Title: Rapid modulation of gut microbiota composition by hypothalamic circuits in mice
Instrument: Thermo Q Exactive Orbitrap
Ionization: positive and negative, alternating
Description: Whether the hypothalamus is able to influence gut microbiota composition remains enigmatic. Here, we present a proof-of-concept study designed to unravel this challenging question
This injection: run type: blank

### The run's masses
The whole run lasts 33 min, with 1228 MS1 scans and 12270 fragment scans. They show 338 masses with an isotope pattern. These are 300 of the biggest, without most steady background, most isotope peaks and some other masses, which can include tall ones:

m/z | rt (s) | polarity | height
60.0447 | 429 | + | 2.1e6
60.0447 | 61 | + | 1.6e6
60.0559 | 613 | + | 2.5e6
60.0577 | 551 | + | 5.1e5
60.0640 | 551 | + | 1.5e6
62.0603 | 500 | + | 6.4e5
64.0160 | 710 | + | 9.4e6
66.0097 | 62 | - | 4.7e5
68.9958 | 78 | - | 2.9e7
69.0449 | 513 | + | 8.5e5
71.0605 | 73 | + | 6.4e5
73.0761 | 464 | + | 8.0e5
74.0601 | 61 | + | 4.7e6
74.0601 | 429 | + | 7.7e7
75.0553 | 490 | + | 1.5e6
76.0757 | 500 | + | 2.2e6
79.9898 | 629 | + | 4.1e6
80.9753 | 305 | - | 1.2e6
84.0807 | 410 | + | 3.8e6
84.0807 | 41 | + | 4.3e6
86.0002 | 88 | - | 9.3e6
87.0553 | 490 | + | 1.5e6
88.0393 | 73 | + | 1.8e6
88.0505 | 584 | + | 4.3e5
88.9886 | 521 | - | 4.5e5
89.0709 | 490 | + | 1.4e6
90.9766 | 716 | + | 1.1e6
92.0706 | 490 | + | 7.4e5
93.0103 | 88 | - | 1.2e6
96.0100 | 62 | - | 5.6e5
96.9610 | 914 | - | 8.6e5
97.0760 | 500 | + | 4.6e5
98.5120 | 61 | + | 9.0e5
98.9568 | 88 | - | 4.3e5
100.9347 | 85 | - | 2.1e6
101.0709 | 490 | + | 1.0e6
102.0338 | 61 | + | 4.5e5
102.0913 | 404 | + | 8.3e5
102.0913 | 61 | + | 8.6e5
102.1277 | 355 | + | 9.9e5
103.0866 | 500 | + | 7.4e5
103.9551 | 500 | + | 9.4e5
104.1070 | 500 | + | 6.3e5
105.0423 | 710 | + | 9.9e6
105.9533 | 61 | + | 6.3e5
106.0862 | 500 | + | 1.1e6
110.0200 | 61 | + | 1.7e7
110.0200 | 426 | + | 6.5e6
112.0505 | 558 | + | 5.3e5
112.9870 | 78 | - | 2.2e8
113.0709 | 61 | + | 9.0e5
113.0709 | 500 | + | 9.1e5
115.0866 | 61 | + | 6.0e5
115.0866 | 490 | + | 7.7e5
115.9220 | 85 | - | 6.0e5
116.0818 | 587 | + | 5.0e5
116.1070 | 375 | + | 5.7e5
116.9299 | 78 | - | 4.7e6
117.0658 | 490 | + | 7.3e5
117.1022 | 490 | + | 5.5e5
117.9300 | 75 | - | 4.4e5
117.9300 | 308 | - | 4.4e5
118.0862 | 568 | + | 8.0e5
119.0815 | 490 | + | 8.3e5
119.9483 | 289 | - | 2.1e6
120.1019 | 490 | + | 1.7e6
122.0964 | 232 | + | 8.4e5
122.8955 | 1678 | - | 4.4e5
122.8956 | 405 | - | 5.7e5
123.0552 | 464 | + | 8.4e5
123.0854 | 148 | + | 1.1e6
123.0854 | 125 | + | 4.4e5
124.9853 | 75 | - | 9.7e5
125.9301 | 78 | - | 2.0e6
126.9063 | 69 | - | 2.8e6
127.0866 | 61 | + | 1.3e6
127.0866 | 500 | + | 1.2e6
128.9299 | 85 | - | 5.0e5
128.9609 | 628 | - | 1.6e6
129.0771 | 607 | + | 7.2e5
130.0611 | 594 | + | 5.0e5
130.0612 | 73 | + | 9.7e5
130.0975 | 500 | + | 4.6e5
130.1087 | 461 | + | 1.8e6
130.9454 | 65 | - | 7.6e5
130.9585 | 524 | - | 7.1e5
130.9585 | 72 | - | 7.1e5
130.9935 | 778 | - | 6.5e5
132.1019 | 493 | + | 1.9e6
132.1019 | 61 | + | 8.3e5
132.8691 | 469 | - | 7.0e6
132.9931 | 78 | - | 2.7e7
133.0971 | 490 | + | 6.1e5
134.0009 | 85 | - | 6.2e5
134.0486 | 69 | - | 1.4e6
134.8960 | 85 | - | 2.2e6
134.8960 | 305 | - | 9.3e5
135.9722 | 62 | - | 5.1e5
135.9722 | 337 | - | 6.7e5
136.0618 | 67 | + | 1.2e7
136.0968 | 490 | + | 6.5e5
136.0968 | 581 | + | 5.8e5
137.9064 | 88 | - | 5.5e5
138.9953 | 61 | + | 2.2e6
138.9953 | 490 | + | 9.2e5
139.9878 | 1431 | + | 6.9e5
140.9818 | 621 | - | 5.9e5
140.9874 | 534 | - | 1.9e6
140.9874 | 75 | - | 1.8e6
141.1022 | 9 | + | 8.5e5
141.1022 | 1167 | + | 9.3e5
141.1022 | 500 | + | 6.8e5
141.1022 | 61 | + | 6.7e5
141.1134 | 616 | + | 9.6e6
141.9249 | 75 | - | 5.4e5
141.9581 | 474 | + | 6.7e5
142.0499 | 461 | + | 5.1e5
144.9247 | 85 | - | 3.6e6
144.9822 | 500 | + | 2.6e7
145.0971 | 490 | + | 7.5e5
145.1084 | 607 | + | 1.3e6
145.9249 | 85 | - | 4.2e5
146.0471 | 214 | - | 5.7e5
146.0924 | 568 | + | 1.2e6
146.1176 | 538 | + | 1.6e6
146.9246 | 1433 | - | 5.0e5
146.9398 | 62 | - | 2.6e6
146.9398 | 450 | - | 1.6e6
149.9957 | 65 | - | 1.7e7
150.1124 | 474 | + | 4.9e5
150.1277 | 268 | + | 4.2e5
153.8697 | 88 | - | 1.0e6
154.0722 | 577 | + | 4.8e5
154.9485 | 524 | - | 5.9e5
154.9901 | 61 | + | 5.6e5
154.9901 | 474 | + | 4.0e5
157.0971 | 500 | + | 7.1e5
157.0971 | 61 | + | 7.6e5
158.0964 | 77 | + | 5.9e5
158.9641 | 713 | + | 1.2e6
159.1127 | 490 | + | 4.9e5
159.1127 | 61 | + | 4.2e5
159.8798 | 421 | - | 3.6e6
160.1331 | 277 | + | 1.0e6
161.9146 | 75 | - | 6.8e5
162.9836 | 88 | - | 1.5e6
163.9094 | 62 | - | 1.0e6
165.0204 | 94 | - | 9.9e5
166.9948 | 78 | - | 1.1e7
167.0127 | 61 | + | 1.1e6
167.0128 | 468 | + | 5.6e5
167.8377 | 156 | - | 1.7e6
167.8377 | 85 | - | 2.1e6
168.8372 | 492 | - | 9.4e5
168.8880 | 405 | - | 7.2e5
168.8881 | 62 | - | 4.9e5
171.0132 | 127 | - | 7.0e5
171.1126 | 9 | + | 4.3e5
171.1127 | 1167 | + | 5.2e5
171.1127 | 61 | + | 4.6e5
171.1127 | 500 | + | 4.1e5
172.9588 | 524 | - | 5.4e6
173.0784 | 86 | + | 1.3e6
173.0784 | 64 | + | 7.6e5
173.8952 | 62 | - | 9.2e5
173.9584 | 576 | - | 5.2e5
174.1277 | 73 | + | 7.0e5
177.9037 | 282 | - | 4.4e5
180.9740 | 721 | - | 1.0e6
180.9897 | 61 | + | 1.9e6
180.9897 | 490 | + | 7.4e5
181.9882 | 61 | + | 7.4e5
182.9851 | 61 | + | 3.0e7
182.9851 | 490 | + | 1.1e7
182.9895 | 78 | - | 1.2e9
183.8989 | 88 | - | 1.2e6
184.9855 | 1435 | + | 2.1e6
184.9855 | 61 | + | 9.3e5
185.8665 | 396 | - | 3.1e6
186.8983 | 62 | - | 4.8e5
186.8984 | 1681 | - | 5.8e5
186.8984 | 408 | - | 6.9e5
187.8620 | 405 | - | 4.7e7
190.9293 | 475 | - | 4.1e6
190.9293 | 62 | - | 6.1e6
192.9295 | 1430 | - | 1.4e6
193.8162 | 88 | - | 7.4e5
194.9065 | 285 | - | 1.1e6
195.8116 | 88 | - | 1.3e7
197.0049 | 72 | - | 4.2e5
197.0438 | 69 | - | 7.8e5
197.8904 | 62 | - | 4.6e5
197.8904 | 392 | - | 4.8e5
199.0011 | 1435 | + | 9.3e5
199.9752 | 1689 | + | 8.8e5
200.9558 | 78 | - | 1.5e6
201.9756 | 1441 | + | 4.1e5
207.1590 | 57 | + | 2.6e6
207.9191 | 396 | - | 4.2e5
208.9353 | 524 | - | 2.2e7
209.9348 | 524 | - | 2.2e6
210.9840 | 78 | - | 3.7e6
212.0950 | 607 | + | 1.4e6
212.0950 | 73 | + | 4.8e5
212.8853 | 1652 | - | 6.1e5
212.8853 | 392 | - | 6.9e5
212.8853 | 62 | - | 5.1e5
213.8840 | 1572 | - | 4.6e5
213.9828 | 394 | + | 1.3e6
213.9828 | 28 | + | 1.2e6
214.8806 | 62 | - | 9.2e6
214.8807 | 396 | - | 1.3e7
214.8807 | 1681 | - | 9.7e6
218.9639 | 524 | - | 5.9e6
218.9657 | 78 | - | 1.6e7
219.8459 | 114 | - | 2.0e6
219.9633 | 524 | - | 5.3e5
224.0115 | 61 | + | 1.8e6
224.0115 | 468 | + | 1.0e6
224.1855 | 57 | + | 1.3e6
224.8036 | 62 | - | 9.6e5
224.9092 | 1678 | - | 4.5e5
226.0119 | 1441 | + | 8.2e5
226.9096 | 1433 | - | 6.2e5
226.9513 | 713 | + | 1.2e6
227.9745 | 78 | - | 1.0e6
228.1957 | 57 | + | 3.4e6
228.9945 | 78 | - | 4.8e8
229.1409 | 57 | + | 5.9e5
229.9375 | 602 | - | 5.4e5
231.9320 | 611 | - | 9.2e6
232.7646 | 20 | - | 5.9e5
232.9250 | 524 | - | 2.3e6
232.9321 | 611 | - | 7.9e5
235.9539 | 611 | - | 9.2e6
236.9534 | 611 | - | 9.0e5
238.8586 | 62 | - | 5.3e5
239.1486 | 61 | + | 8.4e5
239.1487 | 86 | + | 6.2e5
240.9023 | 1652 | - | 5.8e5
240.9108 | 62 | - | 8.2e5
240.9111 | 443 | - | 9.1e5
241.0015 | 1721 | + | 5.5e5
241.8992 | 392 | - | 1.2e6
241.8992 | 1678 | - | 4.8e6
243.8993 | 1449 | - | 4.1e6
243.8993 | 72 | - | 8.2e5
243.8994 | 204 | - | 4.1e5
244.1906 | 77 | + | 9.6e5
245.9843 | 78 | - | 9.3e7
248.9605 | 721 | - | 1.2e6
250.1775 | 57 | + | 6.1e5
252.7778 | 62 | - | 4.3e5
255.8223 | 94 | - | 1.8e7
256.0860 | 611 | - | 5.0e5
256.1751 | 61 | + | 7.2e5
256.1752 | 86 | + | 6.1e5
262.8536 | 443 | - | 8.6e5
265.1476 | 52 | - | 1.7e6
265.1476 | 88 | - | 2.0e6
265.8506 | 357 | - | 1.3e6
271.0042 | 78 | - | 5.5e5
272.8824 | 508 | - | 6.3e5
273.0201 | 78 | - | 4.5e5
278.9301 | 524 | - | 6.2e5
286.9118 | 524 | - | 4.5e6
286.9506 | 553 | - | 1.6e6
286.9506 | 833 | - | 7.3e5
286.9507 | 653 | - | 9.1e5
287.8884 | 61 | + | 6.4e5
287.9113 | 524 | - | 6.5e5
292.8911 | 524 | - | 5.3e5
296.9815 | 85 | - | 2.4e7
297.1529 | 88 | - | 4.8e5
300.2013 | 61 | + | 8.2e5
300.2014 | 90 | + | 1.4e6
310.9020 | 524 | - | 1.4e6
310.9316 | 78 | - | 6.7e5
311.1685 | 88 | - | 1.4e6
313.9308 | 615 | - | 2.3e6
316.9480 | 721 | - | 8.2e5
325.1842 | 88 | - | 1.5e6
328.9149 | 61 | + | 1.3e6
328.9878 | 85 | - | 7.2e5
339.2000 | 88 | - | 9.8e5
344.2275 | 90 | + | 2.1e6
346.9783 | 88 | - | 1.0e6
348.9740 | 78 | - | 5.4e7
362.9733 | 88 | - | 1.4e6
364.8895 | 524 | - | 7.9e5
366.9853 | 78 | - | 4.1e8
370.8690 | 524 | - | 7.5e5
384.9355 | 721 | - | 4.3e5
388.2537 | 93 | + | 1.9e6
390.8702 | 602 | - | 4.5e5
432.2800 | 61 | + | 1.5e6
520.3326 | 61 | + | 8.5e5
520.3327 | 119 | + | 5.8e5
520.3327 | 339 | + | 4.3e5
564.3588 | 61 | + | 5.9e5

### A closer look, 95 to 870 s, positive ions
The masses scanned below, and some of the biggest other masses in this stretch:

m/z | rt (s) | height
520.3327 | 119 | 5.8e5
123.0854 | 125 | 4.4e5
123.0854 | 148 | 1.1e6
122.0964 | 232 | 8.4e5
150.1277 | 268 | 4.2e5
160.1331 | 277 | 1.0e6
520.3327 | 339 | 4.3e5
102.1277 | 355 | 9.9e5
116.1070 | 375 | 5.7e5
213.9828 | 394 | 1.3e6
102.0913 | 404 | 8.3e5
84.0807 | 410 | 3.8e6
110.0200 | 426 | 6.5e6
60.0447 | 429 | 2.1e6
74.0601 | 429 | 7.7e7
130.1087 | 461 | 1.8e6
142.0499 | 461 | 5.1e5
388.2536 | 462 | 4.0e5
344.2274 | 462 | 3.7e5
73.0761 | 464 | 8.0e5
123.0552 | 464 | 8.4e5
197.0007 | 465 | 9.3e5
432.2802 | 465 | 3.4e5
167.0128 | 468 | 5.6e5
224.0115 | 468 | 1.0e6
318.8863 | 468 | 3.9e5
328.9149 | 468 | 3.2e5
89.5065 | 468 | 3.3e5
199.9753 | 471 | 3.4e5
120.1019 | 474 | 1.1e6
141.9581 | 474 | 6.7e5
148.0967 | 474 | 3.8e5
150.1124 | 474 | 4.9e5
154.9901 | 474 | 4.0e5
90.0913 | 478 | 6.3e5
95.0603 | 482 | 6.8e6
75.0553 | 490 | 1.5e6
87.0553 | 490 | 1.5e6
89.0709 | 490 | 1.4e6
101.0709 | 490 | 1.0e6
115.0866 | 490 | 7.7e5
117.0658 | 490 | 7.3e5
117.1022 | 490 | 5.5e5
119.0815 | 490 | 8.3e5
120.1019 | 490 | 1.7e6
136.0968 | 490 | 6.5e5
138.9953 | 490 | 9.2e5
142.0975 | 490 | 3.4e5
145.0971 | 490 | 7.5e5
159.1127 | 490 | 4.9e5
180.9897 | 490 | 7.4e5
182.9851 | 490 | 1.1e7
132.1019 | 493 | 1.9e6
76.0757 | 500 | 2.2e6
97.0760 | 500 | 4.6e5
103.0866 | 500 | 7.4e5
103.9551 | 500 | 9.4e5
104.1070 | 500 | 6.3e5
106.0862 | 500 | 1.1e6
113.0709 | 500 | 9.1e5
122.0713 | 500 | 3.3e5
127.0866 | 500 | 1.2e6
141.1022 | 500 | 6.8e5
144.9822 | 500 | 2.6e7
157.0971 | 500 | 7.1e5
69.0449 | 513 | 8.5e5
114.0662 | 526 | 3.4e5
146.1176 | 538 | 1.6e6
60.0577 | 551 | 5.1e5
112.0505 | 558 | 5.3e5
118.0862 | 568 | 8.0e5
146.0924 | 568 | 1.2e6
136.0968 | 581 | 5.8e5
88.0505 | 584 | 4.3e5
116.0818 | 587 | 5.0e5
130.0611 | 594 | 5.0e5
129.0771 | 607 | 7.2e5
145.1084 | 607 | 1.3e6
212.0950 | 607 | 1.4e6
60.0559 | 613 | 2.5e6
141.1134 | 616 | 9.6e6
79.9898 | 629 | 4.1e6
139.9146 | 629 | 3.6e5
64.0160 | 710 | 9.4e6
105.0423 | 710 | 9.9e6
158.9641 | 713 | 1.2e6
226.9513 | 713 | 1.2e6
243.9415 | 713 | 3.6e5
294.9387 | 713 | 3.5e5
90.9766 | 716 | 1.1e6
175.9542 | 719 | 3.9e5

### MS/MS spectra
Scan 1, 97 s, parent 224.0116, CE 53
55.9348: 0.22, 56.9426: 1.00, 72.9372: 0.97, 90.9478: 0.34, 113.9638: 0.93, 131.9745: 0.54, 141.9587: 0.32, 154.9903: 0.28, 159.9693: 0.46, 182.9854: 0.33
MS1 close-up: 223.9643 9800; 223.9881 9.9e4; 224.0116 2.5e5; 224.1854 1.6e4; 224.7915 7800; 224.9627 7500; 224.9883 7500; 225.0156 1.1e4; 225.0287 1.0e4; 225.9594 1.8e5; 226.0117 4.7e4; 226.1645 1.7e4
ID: Reads as inorganic or metal-containing ion. Estimated probability 0.80.

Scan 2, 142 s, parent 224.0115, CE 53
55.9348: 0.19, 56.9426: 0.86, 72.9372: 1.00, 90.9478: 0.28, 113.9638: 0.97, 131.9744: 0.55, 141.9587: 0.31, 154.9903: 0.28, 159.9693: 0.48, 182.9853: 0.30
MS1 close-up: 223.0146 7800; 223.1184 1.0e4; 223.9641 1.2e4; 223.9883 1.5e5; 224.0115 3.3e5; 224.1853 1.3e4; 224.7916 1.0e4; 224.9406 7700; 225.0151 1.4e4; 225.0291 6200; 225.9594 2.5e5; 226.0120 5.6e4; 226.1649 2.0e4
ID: Reads as inorganic or metal-containing ion. Estimated probability 0.80.

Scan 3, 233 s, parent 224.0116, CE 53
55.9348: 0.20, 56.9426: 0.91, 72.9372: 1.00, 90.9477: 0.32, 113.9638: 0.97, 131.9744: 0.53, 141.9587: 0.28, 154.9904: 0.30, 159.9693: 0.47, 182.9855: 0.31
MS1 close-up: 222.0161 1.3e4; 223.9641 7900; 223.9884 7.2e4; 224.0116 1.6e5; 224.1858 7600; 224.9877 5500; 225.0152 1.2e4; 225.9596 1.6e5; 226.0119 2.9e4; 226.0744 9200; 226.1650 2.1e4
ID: Reads as inorganic or metal-containing ion. Estimated probability 0.80.

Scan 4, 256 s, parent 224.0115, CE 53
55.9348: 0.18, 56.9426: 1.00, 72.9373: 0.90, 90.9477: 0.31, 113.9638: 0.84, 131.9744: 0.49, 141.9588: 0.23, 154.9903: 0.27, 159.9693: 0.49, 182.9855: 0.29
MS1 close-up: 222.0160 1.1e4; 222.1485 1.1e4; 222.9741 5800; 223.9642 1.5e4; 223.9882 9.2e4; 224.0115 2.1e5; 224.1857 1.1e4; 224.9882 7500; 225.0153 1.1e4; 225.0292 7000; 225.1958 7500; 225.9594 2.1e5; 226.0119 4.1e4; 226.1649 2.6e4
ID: Reads as inorganic or metal-containing ion. Estimated probability 0.80.

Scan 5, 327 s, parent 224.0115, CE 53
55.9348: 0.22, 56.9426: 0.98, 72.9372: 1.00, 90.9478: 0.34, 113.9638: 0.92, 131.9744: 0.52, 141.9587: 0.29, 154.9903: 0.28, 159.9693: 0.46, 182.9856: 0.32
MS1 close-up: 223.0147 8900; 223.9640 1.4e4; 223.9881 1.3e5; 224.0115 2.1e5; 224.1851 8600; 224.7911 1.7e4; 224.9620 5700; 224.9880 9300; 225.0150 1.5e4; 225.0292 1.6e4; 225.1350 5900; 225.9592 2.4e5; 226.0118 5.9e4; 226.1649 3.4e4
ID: Reads as inorganic or metal-containing ion. Estimated probability 0.80.

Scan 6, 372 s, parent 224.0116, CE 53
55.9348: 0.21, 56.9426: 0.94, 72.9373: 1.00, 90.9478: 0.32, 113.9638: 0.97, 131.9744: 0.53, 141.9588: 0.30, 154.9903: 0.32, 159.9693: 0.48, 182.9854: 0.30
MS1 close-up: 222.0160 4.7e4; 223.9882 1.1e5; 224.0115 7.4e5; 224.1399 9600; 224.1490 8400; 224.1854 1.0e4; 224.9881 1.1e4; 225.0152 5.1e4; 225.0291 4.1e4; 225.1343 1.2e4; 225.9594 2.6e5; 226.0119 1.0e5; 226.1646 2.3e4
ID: Reads as inorganic or metal-containing ion. Estimated probability 0.80.

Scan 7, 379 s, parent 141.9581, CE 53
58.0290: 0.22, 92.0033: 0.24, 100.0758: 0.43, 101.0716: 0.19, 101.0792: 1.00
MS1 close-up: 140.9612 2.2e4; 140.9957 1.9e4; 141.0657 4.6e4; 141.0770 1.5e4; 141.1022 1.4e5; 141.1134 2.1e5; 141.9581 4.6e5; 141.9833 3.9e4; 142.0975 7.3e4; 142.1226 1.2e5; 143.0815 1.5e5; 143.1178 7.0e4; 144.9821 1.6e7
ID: Unknown.

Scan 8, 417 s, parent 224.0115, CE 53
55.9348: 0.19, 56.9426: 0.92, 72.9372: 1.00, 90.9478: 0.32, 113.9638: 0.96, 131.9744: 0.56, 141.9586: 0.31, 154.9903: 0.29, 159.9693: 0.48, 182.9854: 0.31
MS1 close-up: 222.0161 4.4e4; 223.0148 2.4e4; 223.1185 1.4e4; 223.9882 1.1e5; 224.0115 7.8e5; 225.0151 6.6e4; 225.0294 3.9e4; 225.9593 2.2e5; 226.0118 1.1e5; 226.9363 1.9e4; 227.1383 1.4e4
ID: Reads as inorganic or metal-containing ion. Estimated probability 0.80.

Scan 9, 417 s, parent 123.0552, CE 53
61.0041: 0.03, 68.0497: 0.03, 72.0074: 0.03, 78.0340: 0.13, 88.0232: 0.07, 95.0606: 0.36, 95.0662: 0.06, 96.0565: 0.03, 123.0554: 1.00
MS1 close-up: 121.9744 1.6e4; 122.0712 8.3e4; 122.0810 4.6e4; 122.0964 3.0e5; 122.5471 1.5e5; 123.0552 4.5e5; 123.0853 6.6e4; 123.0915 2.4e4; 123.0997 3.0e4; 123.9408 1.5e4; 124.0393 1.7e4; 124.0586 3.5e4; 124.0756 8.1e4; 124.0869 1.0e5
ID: C6H7N2O+; most likely C6H6N2O as [M+H]+. No structure assigned. Estimated probability 0.87.
Peak assignments: 68.0497 C4H6N+ loss of C2HNO; 78.0340 C5H4N+ loss of CH3NO; 95.0606 C5H7N2+ loss of CO; 123.0554 C6H7N2O+ (precursor)

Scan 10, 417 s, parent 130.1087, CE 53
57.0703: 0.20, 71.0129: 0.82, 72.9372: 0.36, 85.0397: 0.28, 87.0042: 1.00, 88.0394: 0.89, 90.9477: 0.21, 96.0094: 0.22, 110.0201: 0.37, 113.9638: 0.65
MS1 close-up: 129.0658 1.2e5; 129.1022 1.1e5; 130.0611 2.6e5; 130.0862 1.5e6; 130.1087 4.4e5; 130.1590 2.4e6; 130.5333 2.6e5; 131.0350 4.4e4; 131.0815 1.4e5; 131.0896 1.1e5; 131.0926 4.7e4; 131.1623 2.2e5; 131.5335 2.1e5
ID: C4H12N5+; most likely C4H11N5 as [M+H]+. No structure assigned. Some main peaks are unassigned, so the spectrum may be mixed. The spectrum may be mixed.

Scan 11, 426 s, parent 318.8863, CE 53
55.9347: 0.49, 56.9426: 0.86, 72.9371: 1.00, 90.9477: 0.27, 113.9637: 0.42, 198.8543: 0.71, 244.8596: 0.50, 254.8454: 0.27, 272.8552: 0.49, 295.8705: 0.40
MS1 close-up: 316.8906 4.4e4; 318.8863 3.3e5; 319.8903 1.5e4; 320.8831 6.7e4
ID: Reads as inorganic or metal-containing ion. Estimated probability 0.80.

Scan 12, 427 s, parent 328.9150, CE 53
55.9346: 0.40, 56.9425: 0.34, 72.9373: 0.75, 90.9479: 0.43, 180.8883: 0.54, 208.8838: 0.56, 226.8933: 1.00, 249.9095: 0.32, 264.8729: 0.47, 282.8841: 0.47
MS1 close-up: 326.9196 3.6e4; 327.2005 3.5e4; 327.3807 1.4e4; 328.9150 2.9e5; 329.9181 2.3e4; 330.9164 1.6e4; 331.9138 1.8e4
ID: Reads as inorganic or metal-containing ion. Estimated probability 0.80.

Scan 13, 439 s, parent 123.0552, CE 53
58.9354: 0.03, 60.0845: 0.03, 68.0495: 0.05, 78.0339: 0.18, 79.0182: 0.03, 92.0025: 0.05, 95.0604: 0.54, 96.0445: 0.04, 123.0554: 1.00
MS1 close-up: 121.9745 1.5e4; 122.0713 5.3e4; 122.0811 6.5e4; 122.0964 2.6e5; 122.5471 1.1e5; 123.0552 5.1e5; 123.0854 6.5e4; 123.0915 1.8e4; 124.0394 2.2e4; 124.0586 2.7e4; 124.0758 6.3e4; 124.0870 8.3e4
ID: C6H7N2O+; most likely C6H6N2O as [M+H]+. No structure assigned. Estimated probability 0.90.
Peak assignments: 68.0495 C4H6N+ loss of C2HNO; 78.0339 C5H4N+ loss of CH3NO; 79.0182 C5H3O+ loss of CH4N2; 95.0604 C5H7N2+ loss of CO; 96.0445 C5H6NO+ loss of HCN; 123.0554 C6H7N2O+ (precursor)

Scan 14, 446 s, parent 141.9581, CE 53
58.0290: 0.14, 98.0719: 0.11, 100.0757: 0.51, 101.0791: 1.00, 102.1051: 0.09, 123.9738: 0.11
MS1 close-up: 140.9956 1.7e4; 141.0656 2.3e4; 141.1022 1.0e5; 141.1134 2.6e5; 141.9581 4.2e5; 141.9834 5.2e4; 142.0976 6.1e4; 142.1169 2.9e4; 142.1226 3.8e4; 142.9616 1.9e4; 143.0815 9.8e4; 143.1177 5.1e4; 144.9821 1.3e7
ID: Not annotated.

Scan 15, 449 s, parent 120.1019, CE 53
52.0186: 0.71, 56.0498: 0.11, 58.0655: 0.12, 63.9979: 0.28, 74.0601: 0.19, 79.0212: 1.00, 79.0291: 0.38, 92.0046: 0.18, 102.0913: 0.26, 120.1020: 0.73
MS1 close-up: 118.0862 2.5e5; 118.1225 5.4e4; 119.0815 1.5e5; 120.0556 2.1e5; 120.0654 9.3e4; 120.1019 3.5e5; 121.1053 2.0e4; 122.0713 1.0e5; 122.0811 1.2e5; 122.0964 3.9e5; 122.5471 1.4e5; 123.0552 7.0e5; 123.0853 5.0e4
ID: C5H14NO2+; most likely C5H13NO2 as [M+H]+. No structure assigned.

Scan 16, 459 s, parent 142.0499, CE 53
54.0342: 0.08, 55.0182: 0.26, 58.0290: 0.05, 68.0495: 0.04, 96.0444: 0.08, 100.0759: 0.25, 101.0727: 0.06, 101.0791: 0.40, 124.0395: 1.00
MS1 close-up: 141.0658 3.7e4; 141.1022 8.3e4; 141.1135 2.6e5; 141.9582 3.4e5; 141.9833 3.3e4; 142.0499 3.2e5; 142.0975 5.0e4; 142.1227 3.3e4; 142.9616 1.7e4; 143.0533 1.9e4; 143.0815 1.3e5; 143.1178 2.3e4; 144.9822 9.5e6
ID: C6H8NO3+; most likely C6H7NO3 as [M+H]+. No structure assigned. Estimated probability 0.77. The spectrum may be mixed.
Peak assignments: 54.0342 C3H4N+ loss of C3H4O3; 55.0182 C3H3O+ loss of C3H5NO2; 58.0290 C2H4NO+ loss of C4H4O2; 68.0495 C4H6N+ loss of C2H2O3; 96.0444 C5H6NO+ loss of CH2O2; 124.0395 C6H6NO2+ loss of H2O

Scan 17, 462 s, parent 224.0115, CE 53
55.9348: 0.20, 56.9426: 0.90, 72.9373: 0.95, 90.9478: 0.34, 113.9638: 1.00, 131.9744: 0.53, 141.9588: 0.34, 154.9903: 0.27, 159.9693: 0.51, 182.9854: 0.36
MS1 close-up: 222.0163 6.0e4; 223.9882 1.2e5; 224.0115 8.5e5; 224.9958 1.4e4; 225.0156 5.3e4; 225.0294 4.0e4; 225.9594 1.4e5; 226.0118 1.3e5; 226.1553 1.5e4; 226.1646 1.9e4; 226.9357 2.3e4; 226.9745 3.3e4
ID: Reads as inorganic or metal-containing ion. Estimated probability 0.80.

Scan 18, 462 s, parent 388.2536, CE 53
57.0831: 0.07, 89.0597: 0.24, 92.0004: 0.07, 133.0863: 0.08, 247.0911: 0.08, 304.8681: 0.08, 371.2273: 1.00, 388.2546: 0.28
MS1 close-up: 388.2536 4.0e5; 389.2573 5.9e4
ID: Likely Octaethylene glycol, OCCOCCOCCOCCOCCOCCOCCOCCO or a close isomer (C16H34O9, [M+NH4]+). Estimated probability 0.90. Class: Organooxygen compounds.
Chance of each structure for C16H34O9 [M+NH4]+: Octaethylene glycol, OCCOCCOCCOCCOCCOCCOCCOCCO: 0.44; not listed: 0.56
Peak assignments: 89.0597 C4H9O2+; 133.0863 C6H13O3+; 371.2273 C16H35O9+ loss of NH3; 388.2546 C16H38NO9+ (precursor)

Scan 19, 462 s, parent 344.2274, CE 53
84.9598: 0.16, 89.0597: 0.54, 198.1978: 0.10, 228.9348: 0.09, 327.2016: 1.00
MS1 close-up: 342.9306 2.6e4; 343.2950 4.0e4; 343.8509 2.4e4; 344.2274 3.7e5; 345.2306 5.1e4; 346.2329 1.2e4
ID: [M+NH4]+ of C14H30O8, probably heptaethylene glycol, OCCOCCOCCOCCOCCOCCOCCO. A better scan would help confirm this. Estimated probability 0.87.
Chance of each structure for C14H30O8 [M+NH4]+: heptaethylene glycol, OCCOCCOCCOCCOCCOCCOCCO: 0.87; not listed: 0.13
Peak assignments: 89.0597 C4H9O2+; 327.2016 C14H31O8+ loss of NH3

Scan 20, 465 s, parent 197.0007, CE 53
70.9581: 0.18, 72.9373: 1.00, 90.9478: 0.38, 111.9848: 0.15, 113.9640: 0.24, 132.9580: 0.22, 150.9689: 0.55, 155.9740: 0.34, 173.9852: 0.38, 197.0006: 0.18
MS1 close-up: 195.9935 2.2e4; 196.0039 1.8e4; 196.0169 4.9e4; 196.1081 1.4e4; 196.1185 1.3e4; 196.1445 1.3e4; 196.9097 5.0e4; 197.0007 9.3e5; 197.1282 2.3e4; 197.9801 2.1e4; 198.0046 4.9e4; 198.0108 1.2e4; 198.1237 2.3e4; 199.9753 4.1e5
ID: Reads as inorganic or metal-containing ion. Estimated probability 0.80.

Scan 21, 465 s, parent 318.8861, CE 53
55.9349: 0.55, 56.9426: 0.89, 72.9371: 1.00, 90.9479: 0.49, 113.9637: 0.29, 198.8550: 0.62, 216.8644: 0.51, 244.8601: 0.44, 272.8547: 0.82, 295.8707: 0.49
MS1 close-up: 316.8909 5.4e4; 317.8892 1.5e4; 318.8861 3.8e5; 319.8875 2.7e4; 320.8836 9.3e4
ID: Reads as inorganic or metal-containing ion. Estimated probability 0.80.

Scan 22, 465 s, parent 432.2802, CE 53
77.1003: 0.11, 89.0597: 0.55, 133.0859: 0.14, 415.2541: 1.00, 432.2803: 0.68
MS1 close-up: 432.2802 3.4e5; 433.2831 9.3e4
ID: Tentatively Nonaethylene glycol, OCCOCCOCCOCCOCCOCCOCCOCCOCCO (C18H38O10, [M+NH4]+). The call may need more than this one scan. Estimated probability 0.52.
Chance of each structure for C18H38O10 [M+NH4]+: Nonaethylene glycol, OCCOCCOCCOCCOCCOCCOCCOCCOCCO: 0.52; not listed: 0.48
Peak assignments: 89.0597 C4H9O2+; 133.0859 C6H13O3+; 415.2541 C18H39O10+ loss of NH3; 432.2803 C18H42NO10+ (precursor)

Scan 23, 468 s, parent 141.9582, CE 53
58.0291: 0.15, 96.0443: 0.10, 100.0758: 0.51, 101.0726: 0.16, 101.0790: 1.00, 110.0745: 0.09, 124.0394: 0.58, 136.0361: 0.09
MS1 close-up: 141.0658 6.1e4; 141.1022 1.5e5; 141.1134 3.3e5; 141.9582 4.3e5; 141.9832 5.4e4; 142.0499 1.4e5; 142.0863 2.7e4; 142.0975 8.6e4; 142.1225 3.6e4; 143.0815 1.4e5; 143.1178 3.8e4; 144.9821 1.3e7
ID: No annotation. The spectrum may be mixed.

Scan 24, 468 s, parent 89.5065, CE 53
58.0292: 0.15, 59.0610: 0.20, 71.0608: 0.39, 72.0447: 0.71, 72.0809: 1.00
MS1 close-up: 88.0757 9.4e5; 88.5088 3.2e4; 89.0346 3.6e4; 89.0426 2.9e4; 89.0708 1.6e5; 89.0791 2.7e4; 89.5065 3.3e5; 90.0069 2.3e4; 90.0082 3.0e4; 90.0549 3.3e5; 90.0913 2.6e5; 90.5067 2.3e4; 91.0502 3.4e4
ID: No confident match or formula.

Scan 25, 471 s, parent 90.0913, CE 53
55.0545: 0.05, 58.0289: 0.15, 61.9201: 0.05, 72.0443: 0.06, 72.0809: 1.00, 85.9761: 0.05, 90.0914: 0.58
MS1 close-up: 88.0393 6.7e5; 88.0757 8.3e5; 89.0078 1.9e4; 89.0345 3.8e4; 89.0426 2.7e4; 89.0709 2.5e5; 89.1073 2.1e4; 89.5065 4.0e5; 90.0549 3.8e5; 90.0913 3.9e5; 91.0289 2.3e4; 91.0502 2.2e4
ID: C4H12NO+; most likely C4H11NO as [M+H]+. No structure assigned. Estimated probability 0.97.
Chance of each structure for C4H11NO [M+H]+: Dimethylethanolamine, CN(C)CCO: 0.40; 3-aminobutan-2-ol, CC(N)C(C)O: 0.05; 2-(ethylamino)ethanol, CCNCCO: 0.03; not listed: 0.52
Peak assignments: 55.0545 C4H7+ loss of H2O + NH3; 72.0809 C4H10N+ loss of H2O; 90.0914 C4H12NO+ (precursor)

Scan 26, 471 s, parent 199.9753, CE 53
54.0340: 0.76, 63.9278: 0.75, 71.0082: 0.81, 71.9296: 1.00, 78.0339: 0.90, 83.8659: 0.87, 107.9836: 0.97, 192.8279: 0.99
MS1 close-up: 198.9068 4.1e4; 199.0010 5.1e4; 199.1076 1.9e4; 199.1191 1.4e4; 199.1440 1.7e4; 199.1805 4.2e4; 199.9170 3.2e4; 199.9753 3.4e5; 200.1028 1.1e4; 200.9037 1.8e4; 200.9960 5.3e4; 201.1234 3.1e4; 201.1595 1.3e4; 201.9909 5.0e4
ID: Reads as inorganic or metal-containing ion. Estimated probability 0.65.

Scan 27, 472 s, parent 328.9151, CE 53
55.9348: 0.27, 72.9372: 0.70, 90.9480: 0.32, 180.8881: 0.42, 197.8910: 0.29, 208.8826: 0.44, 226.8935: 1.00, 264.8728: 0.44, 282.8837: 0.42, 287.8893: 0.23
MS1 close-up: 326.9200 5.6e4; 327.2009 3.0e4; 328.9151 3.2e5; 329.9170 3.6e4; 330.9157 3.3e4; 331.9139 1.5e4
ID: Reads as inorganic or metal-containing ion. Estimated probability 0.80.

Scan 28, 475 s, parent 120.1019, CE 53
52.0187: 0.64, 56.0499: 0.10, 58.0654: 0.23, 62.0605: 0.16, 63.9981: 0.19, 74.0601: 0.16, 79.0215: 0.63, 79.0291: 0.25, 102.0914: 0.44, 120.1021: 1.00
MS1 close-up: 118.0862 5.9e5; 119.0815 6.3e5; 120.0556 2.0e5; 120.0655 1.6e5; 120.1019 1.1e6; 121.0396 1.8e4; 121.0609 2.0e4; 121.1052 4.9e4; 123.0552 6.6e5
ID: C5H14NO2+; most likely C5H13NO2 as [M+H]+. No structure assigned.

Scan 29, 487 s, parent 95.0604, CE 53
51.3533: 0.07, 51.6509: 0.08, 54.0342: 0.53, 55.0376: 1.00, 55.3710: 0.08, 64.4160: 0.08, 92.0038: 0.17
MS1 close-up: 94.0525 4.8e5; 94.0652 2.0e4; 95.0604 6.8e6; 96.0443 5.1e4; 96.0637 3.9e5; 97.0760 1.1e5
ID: The ion is C5H7N2+. Some main peaks are unassigned, so the spectrum may be mixed.

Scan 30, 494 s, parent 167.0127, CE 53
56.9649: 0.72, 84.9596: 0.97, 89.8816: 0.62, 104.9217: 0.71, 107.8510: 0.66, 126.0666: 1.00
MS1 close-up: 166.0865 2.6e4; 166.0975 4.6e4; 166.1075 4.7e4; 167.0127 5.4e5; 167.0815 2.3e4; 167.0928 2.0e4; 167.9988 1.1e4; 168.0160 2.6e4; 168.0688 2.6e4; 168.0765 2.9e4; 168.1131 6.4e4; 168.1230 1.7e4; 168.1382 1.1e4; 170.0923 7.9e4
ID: Reads as inorganic or metal-containing ion. Estimated probability 0.65.

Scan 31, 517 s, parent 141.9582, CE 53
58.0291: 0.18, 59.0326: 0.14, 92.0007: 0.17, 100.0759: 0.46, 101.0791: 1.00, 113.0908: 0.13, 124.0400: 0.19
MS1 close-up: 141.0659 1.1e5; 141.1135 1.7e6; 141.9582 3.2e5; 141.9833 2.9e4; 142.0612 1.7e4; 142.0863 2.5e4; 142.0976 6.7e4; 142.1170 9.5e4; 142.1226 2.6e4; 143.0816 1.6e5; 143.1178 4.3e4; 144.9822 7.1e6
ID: Not annotated.

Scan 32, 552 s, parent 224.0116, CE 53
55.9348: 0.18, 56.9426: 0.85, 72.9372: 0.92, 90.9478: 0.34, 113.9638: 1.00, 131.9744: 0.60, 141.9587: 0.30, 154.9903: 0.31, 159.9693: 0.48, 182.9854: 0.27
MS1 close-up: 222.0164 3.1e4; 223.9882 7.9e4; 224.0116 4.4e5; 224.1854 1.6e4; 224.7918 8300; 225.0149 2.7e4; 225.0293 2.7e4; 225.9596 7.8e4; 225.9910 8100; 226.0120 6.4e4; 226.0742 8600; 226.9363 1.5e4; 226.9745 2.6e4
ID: Reads as inorganic or metal-containing ion. Estimated probability 0.80.

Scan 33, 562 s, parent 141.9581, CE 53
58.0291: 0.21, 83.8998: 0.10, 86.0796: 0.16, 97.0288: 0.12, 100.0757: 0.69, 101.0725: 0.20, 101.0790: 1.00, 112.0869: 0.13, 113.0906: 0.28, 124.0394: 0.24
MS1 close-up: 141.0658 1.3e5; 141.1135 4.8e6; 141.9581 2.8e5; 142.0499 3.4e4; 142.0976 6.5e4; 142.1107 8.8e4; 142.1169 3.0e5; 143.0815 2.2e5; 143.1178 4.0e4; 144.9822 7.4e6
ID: No confident match or formula. The spectrum may be mixed.

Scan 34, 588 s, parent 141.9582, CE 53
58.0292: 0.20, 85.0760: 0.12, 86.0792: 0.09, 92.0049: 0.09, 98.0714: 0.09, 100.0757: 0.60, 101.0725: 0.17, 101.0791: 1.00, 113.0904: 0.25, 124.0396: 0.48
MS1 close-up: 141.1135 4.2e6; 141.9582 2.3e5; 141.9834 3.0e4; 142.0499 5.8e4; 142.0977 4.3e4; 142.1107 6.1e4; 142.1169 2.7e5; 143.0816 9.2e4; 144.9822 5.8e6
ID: Unknown. The spectrum may be mixed.

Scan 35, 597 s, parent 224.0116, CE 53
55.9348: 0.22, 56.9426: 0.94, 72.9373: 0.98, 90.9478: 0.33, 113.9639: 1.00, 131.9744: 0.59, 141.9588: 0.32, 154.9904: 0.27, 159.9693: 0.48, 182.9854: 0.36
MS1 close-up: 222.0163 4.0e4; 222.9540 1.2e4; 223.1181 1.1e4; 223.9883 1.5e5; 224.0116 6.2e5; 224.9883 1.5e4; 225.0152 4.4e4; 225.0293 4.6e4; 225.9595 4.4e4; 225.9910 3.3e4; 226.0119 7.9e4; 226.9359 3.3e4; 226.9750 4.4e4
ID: Reads as inorganic or metal-containing ion. Estimated probability 0.80.

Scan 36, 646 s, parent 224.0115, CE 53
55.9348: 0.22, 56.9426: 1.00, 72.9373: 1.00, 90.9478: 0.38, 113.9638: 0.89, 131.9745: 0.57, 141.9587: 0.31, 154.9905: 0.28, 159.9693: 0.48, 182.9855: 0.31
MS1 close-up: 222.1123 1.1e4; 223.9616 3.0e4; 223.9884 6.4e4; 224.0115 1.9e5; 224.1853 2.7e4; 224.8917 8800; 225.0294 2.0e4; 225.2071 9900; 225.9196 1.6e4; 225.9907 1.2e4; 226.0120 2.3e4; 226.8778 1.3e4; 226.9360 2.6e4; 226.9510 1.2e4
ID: Reads as inorganic or metal-containing ion. Estimated probability 0.80.

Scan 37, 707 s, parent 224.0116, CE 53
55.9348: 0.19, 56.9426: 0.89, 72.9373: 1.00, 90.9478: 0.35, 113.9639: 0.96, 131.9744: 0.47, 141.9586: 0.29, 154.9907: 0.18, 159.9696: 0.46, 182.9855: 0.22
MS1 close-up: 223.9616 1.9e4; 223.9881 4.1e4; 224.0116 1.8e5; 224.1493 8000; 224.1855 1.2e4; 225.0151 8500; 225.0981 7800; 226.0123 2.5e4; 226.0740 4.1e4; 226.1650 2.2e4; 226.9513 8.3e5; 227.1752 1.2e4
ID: Reads as inorganic or metal-containing ion. Estimated probability 0.80.

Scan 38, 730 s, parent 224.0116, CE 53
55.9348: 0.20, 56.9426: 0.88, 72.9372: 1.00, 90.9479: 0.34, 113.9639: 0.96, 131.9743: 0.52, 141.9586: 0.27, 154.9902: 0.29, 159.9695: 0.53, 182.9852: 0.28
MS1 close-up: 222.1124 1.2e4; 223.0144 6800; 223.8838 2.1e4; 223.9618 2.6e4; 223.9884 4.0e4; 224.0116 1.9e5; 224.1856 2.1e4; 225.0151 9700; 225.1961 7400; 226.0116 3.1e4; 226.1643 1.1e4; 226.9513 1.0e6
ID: Reads as inorganic or metal-containing ion. Estimated probability 0.80.

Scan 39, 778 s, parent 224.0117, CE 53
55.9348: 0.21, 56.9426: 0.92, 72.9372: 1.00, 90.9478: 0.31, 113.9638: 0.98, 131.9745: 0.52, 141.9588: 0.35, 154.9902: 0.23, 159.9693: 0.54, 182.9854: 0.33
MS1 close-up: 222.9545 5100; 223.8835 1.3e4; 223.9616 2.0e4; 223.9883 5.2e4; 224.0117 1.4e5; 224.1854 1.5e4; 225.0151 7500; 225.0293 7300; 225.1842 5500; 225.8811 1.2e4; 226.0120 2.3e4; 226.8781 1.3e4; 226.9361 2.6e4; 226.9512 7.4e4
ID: Reads as inorganic or metal-containing ion. Estimated probability 0.80.

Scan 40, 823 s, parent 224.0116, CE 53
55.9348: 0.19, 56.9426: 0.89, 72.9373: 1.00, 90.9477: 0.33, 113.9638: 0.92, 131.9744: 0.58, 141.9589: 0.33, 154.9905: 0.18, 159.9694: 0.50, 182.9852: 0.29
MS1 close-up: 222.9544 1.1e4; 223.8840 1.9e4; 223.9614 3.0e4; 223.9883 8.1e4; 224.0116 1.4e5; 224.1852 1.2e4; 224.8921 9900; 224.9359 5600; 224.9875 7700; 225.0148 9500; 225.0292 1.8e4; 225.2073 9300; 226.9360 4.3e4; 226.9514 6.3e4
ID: Reads as inorganic or metal-containing ion. Estimated probability 0.80.

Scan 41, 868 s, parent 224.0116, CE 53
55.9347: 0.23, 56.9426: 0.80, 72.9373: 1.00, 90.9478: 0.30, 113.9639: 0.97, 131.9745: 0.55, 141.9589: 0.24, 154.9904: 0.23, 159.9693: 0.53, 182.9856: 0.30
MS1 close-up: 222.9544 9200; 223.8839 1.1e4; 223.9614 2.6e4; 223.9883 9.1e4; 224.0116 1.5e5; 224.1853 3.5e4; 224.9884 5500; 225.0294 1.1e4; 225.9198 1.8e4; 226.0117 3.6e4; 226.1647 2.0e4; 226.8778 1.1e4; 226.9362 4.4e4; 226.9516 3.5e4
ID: Reads as inorganic or metal-containing ion. Estimated probability 0.80. The spectrum may be mixed.

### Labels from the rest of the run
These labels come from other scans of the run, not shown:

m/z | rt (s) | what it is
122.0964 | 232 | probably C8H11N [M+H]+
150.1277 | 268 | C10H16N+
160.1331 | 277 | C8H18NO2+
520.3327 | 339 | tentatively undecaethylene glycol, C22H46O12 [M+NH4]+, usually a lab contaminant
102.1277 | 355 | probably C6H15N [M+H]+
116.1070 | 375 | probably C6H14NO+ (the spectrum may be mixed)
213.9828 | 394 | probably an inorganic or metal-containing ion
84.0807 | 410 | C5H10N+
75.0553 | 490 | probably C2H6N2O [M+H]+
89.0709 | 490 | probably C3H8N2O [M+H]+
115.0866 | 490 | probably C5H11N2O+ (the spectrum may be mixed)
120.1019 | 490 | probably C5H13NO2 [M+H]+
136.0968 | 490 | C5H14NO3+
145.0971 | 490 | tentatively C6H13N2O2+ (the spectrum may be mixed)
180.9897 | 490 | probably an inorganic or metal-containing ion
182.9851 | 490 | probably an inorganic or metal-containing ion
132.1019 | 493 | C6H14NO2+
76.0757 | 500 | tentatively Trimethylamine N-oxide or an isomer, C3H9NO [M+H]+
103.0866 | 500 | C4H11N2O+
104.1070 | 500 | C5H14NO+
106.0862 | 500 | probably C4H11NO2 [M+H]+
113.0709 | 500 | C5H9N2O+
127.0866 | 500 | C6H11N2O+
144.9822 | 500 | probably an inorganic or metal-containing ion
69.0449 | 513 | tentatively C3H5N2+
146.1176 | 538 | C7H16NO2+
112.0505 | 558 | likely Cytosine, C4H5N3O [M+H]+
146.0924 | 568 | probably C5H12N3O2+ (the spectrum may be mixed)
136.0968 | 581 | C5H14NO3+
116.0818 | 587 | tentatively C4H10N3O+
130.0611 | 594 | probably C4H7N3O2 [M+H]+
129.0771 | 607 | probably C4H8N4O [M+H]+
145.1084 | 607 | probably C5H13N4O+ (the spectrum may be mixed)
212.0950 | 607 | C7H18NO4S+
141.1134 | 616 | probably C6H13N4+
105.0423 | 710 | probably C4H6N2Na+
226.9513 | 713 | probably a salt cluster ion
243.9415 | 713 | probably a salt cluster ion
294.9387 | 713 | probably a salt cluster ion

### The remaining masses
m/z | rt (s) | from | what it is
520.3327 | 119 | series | probably an ethoxylated polymer, one of a series 44.026 Da apart in neutral mass
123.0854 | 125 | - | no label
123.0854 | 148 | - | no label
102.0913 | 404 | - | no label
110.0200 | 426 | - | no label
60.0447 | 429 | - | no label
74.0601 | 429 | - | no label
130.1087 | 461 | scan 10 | probably C4H11N5 [M+H]+ (the spectrum may be mixed)
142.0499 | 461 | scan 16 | probably C6H7NO3 [M+H]+ (the spectrum may be mixed)
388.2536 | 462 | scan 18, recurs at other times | likely Octaethylene glycol or an isomer, C16H34O9 [M+NH4]+, usually a lab contaminant (perhaps background, or a peak's tail)
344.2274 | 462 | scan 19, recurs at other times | likely heptaethylene glycol, C14H30O8 [M+NH4]+, usually a lab contaminant (perhaps background, or a peak's tail)
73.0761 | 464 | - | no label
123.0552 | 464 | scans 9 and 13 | probably C6H6N2O [M+H]+
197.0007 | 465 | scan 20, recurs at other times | probably an inorganic or metal-containing ion (perhaps background, or a peak's tail)
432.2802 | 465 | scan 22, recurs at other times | tentatively Nonaethylene glycol, C18H38O10 [M+NH4]+, usually a lab contaminant (perhaps background, or a peak's tail)
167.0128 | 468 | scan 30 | probably an inorganic or metal-containing ion
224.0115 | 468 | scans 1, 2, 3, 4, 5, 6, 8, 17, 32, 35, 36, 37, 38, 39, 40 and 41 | probably an inorganic or metal-containing ion
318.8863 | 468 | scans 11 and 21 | probably an inorganic or metal-containing ion
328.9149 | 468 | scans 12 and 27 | probably an inorganic or metal-containing ion
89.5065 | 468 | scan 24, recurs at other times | no label (perhaps background, or a peak's tail)
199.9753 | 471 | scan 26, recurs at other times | probably an inorganic or metal-containing ion (perhaps background, or a peak's tail)
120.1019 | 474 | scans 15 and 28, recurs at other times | probably C5H13NO2 [M+H]+ (perhaps background, or a peak's tail)
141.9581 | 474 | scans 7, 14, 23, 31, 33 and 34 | no label
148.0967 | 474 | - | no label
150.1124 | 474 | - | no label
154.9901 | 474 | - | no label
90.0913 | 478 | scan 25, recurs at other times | probably C4H11NO [M+H]+ (perhaps background, or a peak's tail)
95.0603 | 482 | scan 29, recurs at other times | probably C5H7N2+ (the spectrum may be mixed) (perhaps background, or a peak's tail)
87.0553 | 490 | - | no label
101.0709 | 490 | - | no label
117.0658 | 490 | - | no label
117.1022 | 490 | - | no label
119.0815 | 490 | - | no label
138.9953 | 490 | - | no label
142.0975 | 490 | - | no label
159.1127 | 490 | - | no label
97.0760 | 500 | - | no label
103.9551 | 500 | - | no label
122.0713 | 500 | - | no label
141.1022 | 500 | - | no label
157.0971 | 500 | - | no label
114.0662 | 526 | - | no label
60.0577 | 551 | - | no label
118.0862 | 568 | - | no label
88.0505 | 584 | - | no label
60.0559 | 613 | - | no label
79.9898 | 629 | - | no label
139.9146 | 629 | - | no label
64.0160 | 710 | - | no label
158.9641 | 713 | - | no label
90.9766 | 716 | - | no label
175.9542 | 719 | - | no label